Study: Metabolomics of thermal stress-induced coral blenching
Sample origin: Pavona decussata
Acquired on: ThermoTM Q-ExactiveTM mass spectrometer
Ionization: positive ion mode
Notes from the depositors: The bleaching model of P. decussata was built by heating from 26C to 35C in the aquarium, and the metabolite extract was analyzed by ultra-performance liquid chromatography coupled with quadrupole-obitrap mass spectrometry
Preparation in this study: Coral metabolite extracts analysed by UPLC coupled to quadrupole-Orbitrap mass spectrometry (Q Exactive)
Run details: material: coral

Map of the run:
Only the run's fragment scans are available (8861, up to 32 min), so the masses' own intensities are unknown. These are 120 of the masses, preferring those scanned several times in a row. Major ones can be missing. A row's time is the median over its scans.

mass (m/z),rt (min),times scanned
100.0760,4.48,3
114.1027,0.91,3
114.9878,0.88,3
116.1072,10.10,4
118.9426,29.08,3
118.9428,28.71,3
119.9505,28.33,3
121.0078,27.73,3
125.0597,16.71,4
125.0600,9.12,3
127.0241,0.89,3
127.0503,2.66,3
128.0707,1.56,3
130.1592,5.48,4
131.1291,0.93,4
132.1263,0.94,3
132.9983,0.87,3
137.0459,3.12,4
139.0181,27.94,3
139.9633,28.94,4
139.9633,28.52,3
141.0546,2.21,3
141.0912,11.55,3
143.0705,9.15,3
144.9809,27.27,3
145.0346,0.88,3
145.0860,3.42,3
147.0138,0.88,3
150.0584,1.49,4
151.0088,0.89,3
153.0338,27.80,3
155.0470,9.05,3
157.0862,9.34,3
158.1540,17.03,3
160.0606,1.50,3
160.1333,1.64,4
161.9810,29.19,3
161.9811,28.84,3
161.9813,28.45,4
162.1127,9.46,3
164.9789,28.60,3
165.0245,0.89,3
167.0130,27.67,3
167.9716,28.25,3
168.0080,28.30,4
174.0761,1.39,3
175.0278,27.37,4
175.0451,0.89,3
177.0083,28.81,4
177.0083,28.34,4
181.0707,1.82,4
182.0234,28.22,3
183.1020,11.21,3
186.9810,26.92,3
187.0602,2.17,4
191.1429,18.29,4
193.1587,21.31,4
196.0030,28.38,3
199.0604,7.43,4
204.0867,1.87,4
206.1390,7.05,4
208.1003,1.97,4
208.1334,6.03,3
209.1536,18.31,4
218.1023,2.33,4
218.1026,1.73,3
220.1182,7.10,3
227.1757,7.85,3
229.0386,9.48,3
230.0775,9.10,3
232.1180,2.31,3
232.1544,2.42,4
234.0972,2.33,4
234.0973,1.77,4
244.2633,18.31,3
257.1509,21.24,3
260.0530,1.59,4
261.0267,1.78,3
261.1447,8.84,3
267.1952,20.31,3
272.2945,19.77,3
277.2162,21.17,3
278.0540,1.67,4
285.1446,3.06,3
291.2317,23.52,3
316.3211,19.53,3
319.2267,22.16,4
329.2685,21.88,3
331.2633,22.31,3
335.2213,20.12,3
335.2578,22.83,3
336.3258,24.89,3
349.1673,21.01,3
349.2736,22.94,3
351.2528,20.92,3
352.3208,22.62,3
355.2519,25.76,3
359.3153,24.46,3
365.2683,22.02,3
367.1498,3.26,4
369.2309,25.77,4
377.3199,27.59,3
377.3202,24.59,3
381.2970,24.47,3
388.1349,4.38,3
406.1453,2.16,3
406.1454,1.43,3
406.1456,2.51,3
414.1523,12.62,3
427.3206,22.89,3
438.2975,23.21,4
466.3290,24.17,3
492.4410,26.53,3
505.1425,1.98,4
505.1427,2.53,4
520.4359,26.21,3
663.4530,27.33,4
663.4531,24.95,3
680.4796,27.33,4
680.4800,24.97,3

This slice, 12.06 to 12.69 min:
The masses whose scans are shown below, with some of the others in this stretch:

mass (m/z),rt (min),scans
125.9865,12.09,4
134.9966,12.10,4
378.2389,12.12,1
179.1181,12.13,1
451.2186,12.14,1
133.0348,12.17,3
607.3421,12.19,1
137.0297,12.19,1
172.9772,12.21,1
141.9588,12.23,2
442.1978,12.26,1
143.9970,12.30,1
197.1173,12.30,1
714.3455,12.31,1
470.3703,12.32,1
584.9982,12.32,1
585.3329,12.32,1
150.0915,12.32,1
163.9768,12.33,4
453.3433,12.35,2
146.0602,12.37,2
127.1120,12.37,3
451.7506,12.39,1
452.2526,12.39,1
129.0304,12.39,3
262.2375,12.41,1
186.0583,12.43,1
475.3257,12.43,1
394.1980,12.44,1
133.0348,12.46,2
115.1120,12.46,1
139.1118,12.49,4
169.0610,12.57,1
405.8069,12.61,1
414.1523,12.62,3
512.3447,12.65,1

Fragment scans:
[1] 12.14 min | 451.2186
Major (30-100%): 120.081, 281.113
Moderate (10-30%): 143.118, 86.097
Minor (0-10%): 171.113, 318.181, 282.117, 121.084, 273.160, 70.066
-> C21H31N4O7+; most likely C21H30N4O7 as [M+H]+. No structure assigned. Confidence 0.99. Class: Polypeptides.
Fragment ions: 86.097 C5H12N+; 120.081 C8H10N+; 143.118 C7H15N2O+; 171.113 C8H15N2O2+; 281.113 C13H17N2O5+ (C8H14N2O2 lost)

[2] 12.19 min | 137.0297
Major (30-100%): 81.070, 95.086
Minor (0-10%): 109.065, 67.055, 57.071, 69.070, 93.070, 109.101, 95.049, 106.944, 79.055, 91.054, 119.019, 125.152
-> No annotation.

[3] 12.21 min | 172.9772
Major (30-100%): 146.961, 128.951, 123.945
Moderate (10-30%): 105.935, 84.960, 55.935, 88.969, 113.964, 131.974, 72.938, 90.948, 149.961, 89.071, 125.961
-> Reads as inorganic or metal-containing ion. Confidence 0.80.

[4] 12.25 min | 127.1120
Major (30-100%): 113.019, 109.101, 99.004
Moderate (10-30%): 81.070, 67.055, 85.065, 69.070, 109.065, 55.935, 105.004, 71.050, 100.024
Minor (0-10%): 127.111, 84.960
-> C8H15O+; most likely C8H14O as [M+H]+. No structure assigned.

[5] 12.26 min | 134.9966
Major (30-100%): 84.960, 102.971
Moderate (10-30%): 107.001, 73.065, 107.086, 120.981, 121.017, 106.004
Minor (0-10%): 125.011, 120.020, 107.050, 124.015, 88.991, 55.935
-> Reads as metal adduct ion. Confidence 0.83.

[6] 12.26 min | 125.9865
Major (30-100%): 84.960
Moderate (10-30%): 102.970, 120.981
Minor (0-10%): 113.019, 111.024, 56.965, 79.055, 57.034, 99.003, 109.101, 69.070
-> Likely calcium adduct ion: CaC3H4NO2+. Confidence 0.65.

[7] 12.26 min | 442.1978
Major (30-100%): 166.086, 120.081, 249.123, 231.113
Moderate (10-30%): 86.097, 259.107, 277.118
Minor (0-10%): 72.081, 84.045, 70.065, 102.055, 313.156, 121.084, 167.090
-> Likely Glu-Phe-Phe, NC(CCC(=O)O)C(=O)NC(Cc1ccccc1)C(=O)NC(Cc1ccccc1)C(=O)O or a close isomer (C23H27N3O6, [M+H]+). Confidence 0.74. Class: Polypeptides.
Fragment ions: 70.065 C4H8N+; 72.081 C4H10N+; 84.045 C4H6NO+; 86.097 C5H12N+; 102.055 C4H8NO2+; 120.081 C8H10N+; 166.086 C9H12NO2+; 231.113 C13H15N2O2+; 249.123 C13H17N2O3+ (C10H11NO3 lost); 277.118 C14H17N2O4+ (C9H11NO2 lost); 313.156 C18H21N2O3+ (C5H7NO3 lost)

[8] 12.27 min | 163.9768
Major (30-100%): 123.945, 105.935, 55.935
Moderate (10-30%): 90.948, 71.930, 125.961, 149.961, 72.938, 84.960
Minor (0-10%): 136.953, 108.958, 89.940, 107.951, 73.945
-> Reads as inorganic or metal-containing ion. Confidence 0.80.

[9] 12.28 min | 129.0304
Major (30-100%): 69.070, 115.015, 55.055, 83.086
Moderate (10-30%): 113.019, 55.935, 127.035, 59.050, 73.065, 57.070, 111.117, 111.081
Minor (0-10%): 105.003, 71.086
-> Unassigned.

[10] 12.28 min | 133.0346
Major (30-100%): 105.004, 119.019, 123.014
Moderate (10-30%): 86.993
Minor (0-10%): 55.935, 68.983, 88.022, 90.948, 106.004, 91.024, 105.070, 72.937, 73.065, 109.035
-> Likely magnesium adduct ion: MgC3H9O4+. Confidence 0.97.

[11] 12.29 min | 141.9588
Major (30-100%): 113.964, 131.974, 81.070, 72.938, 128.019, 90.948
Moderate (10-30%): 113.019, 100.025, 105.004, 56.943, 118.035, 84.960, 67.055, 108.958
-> Likely iron adduct ion: FeC3H4NO2+. Confidence 0.95.

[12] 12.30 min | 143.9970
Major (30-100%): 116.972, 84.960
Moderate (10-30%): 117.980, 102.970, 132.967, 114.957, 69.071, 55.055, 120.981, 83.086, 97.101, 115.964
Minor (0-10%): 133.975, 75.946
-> Reads as inorganic or metal-containing ion. Confidence 0.80.

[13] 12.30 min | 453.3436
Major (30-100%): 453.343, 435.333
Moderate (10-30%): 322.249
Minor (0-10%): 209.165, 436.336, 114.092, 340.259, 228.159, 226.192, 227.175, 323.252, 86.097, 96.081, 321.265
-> [M+H]+ of C24H44N4O4; best candidate, uncertain: O=C1CCCCCNC(=O)CCCCCNC(=O)CCCCCNC(=O)CCCCCN1. Confidence 0.65.
Fragment ions: 114.092 C6H12NO+; 209.165 C12H21N2O+; 226.192 C12H24N3O+; 322.249 C18H32N3O2+ (C6H13NO2 lost); 435.333 C24H43N4O3+ (H2O lost); 453.343 precursor
Candidates for C24H44N4O4 [M+H]+, with the chance of each: O=C1CCCCCNC(=O)CCCCCNC(=O)CCCCCNC(=O)CCCCCN1 65%; other 35%

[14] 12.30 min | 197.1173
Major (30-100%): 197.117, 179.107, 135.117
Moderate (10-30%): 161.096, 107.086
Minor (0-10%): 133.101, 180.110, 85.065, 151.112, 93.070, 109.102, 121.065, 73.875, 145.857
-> Loliolide, C11H16O3, [M+H]+, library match (level 2). SMILES CC1(C)CC(O)CC2(C)OC(=O)C=C12. Belongs to Organoheterocyclic compounds / Benzofurans.
Fragment ions: 93.070 C7H9+ (C4H8O3 lost); 107.086 C8H11+ (C3H6O3 lost); 109.102 C8H13+ (C3H4O3 lost); 121.065 C8H9O+ (C3H8O2 lost); 133.101 C10H13+ (CH2O2 + H2O lost); 135.117 C10H15+ (CH2O3 lost); 151.112 C10H15O+ (CH2O2 lost); 161.096 C11H13O+ (2 H2O lost); 179.107 C11H15O2+ (H2O lost); 197.117 precursor

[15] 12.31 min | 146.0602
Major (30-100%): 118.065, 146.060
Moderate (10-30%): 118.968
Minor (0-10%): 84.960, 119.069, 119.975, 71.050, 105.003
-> Ion formula C9H8NO+; adduct and structure open. A better scan would help confirm this. Confidence 0.97.
Fragment ions: 118.065 C8H8N+ (CO lost); 146.060 precursor

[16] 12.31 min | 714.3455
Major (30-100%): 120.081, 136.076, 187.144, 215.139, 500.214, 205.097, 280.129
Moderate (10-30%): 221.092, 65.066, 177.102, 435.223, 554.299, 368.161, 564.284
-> C34H48N7O10+; most likely C34H47N7O10 as [M+H]+. No structure assigned. Confidence 0.96.
Fragment ions: 120.081 C8H10N+; 136.076 C8H10NO+; 177.102 C10H13N2O+; 187.144 C9H19N2O2+; 205.097 C11H13N2O2+; 215.139 C10H19N2O3+; 221.092 C11H13N2O3+; 280.129 C13H18N3O4+; 500.214 C24H30N5O7+

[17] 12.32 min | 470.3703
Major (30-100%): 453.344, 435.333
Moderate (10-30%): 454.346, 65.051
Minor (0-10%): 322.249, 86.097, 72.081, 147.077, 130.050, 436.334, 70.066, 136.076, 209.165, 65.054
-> Comes out with scan 13, and together they fit one molecule, C24H44N4O4, as [M+H]+ there and [M+NH4]+ here. The ion is then C24H48N5O4+.
Fragment ions: 72.081 C4H10N+; 86.097 C5H12N+; 130.050 C5H8NO3+; 147.077 C5H11N2O3+; 322.249 C18H32N3O2+ (C6H16N2O2 lost); 435.333 C24H43N4O3+ (H2O + NH3 lost); 453.344 C24H45N4O4+ (NH3 lost)
Candidates for C24H44N4O4 [M+NH4]+, with the chance of each: O=C1CCCCCNC(=O)CCCCCNC(=O)CCCCCNC(=O)CCCCCN1 34%; CC(C)CC1NC(=O)C(CC(C)C)NC(=O)C(CC(C)C)NC(=O)C(CC(C)C)NC1=O 6%; other 60%

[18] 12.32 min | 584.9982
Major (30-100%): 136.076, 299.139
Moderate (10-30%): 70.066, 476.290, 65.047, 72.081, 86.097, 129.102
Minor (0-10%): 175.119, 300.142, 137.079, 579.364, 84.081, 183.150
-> Low-mass fragments fit 136.076 C8H10NO+, 129.102 C6H13N2O+, 86.097 C5H12N+, 72.081 C4H10N+, 70.066 C4H8N+. Often a marker: 136.076 (tyrosine immonium), 70.066 (proline immonium); isomers are possible.

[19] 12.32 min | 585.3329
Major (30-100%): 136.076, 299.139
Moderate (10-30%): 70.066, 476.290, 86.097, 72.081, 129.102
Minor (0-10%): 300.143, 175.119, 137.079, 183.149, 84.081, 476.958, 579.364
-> Low-mass fragments fit 136.076 C8H10NO+, 129.102 C6H13N2O+, 86.097 C5H12N+, 72.081 C4H10N+, 70.066 C4H8N+. Often a marker: 136.076 (tyrosine immonium), 70.066 (proline immonium); isomers are possible.

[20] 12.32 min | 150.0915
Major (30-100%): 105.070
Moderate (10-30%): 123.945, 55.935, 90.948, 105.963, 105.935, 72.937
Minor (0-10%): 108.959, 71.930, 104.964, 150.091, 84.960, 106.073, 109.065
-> Ion formula C9H12NO+; adduct and structure open. Confidence 0.92.
Fragment ions: 105.070 C8H9+ (CH3NO lost); 150.091 precursor

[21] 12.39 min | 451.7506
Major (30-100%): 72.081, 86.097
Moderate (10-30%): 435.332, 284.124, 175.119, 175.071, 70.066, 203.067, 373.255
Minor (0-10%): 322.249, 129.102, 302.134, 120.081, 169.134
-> Low-mass fragments fit 169.134 C9H17N2O+, 120.081 C8H10N+, 86.097 C5H12N+, 72.081 C4H10N+, 70.066 C4H8N+. Often a marker: 86.097 (leucine or isoleucine immonium), 70.066 (proline immonium); isomers are possible.

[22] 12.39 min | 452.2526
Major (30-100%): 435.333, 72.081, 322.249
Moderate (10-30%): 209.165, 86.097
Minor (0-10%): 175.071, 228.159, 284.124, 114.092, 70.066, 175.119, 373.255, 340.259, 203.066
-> Low-mass fragments fit 114.092 C6H12NO+, 86.097 C5H12N+, 72.081 C4H10N+, 70.066 C4H8N+.

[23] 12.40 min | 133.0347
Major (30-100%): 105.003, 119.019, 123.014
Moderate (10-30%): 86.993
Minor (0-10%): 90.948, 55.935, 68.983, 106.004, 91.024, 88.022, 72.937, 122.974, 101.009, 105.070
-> Likely magnesium adduct ion: MgC3H9O4+. Confidence 0.97.

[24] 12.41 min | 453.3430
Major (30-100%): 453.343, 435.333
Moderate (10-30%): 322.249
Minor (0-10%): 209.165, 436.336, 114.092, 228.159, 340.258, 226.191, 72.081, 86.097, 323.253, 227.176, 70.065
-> [M+H]+ of C24H44N4O4; best candidate, uncertain: O=C1CCCCCNC(=O)CCCCCNC(=O)CCCCCNC(=O)CCCCCN1. Confidence 0.65. Class: Lactams.
Fragment ions: 72.081 C4H10N+; 114.092 C6H12NO+; 209.165 C12H21N2O+; 226.191 C12H24N3O+; 228.159 C12H22NO3+; 322.249 C18H32N3O2+ (C6H13NO2 lost); 435.333 C24H43N4O3+ (H2O lost); 453.343 precursor
Candidates for C24H44N4O4 [M+H]+, with the chance of each: O=C1CCCCCNC(=O)CCCCCNC(=O)CCCCCNC(=O)CCCCCN1 65%; other 35%

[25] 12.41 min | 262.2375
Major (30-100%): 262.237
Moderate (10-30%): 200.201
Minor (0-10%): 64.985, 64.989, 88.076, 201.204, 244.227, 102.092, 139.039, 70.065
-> [M+H]+ of C14H31NO3; best candidate, uncertain: 2-[2-(2-hydroxyethoxy)ethyl-octylamino]ethanol, CCCCCCCCN(CCO)CCOCCO. Confidence 0.57. Class: Organonitrogen compounds.
Fragment ions: 88.076 C4H10NO+ (C10H22O2 lost); 102.092 C5H12NO+ (C9H20O2 lost); 200.201 C12H26NO+ (C2H6O2 lost); 244.227 C14H30NO2+ (H2O lost); 262.237 precursor
Candidates for C14H31NO3 [M+H]+, with the chance of each: 2-[2-(2-hydroxyethoxy)ethyl-octylamino]ethanol, CCCCCCCCN(CCO)CCOCCO 57%; other 43%

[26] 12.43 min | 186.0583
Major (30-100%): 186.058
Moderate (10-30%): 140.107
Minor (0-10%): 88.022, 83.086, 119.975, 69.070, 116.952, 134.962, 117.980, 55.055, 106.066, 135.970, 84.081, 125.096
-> Low-mass fragments fit 106.066 C7H8N+, 84.081 C5H10N+, 83.086 C6H11+, 69.070 C5H9+, 55.055 C4H7+.

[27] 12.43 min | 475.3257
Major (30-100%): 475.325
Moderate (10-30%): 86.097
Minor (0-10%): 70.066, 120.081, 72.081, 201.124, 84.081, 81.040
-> Appears at about the same time as scan 13, and together they fit one molecule, C24H44N4O4, as [M+H]+ there and [M+Na]+ here. So this ion is probably C24H44N4NaO4+.
Fragment ions: 70.066 C4H8N+; 72.081 C4H10N+; 84.081 C5H10N+; 86.097 C5H12N+; 120.081 C8H10N+; 201.124 C9H17N2O3+; 475.325 precursor

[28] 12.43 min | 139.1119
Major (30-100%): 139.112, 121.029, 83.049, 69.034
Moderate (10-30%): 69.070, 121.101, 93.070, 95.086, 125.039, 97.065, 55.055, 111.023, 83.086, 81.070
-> Ion formula C9H15O+; adduct and structure open. Confidence 1.00.
Fragment ions: 55.055 C4H7+ (C5H8O lost); 69.034 C4H5O+ (C5H10 lost); 69.070 C5H9+ (C4H6O lost); 81.070 C6H9+ (C3H6O lost); 83.049 C5H7O+ (C4H8 lost); 83.086 C6H11+ (C3H4O lost); 93.070 C7H9+ (C2H6O lost); 95.086 C7H11+ (C2H4O lost); 97.065 C6H9O+ (C3H6 lost); 121.101 C9H13+ (H2O lost); 139.112 precursor

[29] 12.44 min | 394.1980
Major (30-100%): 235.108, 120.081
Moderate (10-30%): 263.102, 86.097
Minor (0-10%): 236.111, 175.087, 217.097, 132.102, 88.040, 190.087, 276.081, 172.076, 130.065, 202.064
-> C19H28N3O6+; most likely C19H27N3O6 as [M+H]+. No structure assigned. Confidence 0.99. Class: Polypeptides.
Fragment ions: 86.097 C5H12N+; 120.081 C8H10N+; 132.102 C6H14NO2+; 175.087 C10H11N2O+; 217.097 C12H13N2O2+ (C7H15NO4 lost); 235.108 C12H15N2O3+ (C7H13NO3 lost); 263.102 C13H15N2O4+ (C6H13NO2 lost)

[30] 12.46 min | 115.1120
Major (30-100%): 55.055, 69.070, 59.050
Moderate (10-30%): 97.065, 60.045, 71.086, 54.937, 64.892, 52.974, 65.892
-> C7H15O+; most likely C7H14O as [M+H]+. No structure assigned. Confidence 0.95. Class: Organooxygen compounds.
Fragment ions: 55.055 C4H7+ (C3H8O lost); 59.050 C3H7O+ (C4H8 lost); 69.070 C5H9+ (C2H6O lost); 71.086 C5H11+ (C2H4O lost)
Candidates for C7H14O [M+H]+, with the chance of each: 3-Methylhexanal, CCCC(C)CC=O 8%; 4-methyl-2-hexanone, CCC(C)CC(C)=O 8%; Heptanal, CCCCCCC=O 7%; 5-Methyl-2-hexanone, CC(=O)CCC(C)C 6%; heptan-2-one, CCCCCC(C)=O 6%; other 65%

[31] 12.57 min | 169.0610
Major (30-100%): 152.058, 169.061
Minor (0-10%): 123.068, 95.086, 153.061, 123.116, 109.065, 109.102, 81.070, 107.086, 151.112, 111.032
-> C7H9N2O3+; most likely C7H8N2O3 as [M+H]+. No structure assigned. Confidence 1.00. Class: Benzene and substituted derivatives.
Fragment ions: 152.058 C7H8N2O2+•; 169.061 precursor
Candidates for C7H8N2O3 [M+H]+, with the chance of each: 2-methoxy-5-nitroaniline, COc1ccc([N+](=O)[O-])cc1N 35%; 2-Methoxy-4-nitroaniline, COc1cc([N+](=O)[O-])ccc1N 27%; other 38%

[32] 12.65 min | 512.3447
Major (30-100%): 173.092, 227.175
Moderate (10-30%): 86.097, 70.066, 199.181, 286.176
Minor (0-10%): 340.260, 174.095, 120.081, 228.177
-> C25H46N5O6+; most likely C25H45N5O6 as [M+H]+. No structure assigned. Confidence 0.99. Class: Polypeptides.
Fragment ions: 70.066 C4H8N+; 86.097 C5H12N+; 173.092 C7H13N2O3+; 199.181 C11H23N2O+; 227.175 C12H23N2O2+; 286.176 C13H24N3O4+; 340.260 C18H34N3O3+ (C7H12N2O3 lost)

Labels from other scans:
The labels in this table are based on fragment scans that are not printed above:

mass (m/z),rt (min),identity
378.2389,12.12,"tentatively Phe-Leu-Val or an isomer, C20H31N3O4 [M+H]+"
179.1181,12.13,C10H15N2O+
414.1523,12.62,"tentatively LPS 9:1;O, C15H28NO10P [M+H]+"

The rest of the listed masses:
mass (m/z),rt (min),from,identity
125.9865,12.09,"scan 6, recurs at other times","probably a calcium adduct ion (perhaps background, or a peak's tail)"
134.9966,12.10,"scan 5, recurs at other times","probably a metal adduct ion (perhaps background, or a peak's tail)"
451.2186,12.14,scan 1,probably C21H30N4O7 [M+H]+
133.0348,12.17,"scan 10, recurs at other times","probably a magnesium adduct ion (perhaps background, or a peak's tail)"
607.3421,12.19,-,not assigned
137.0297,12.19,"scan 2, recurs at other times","not assigned (perhaps background, or a peak's tail)"
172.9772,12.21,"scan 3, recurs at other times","probably an inorganic or metal-containing ion (perhaps background, or a peak's tail)"
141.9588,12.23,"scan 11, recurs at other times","probably an iron adduct ion (perhaps background, or a peak's tail)"
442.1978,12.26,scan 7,"likely Glu-Phe-Phe or an isomer, C23H27N3O6 [M+H]+"
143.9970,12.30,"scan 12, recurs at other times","probably an inorganic or metal-containing ion (perhaps background, or a peak's tail)"
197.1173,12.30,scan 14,"putatively Loliolide, C11H16O3 [M+H]+"
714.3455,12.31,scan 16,probably C34H47N7O10 [M+H]+
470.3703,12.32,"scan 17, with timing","probably [M+NH4]+ of the molecule that gives 453.3433 (tentatively O=C1CCCCCNC(=O)CCCCCNC(=O)CCCCCNC(=O)CCCCCN1), usually a lab contaminant"
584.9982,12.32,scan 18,not assigned
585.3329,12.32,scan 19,not assigned
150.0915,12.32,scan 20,C9H12NO+
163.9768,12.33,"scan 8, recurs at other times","probably an inorganic or metal-containing ion (perhaps background, or a peak's tail)"
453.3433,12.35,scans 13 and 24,"tentatively O=C1CCCCCNC(=O)CCCCCNC(=O)CCCCCNC(=O)CCCCCN1, C24H44N4O4 [M+H]+, usually a lab contaminant"
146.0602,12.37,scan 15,probably C9H8NO+
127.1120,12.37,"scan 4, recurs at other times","probably C8H14O [M+H]+ (perhaps background, or a peak's tail)"
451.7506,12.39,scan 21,not assigned
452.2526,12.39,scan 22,not assigned
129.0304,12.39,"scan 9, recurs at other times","not assigned (perhaps background, or a peak's tail)"
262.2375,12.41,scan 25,"tentatively 2-[2-(2-hydroxyethoxy)ethyl-octylamino]ethanol, C14H31NO3 [M+H]+, usually a lab contaminant"
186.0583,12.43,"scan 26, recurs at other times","not assigned (perhaps background, or a peak's tail)"
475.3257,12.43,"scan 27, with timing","probably [M+Na]+ of the molecule that gives 453.3433 (tentatively O=C1CCCCCNC(=O)CCCCCNC(=O)CCCCCNC(=O)CCCCCN1), usually a lab contaminant"
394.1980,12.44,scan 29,probably C19H27N3O6 [M+H]+
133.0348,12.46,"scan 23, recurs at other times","probably a magnesium adduct ion (perhaps background, or a peak's tail)"
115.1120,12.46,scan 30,probably C7H14O [M+H]+
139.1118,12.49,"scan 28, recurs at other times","C9H15O+ (perhaps background, or a peak's tail)"
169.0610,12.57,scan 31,probably C7H8N2O3 [M+H]+
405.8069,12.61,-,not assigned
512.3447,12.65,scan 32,probably C25H45N5O6 [M+H]+

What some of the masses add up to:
- At 12.35 min, 3 masses probably come from one molecule, tentatively O=C1CCCCCNC(=O)CCCCCNC(=O)CCCCCNC(=O)CCCCCN1 (C24H44N4O4), usually a lab contaminant: 453.3433 [M+H]+, 475.3257 [M+Na]+ and 470.3703 [M+NH4]+.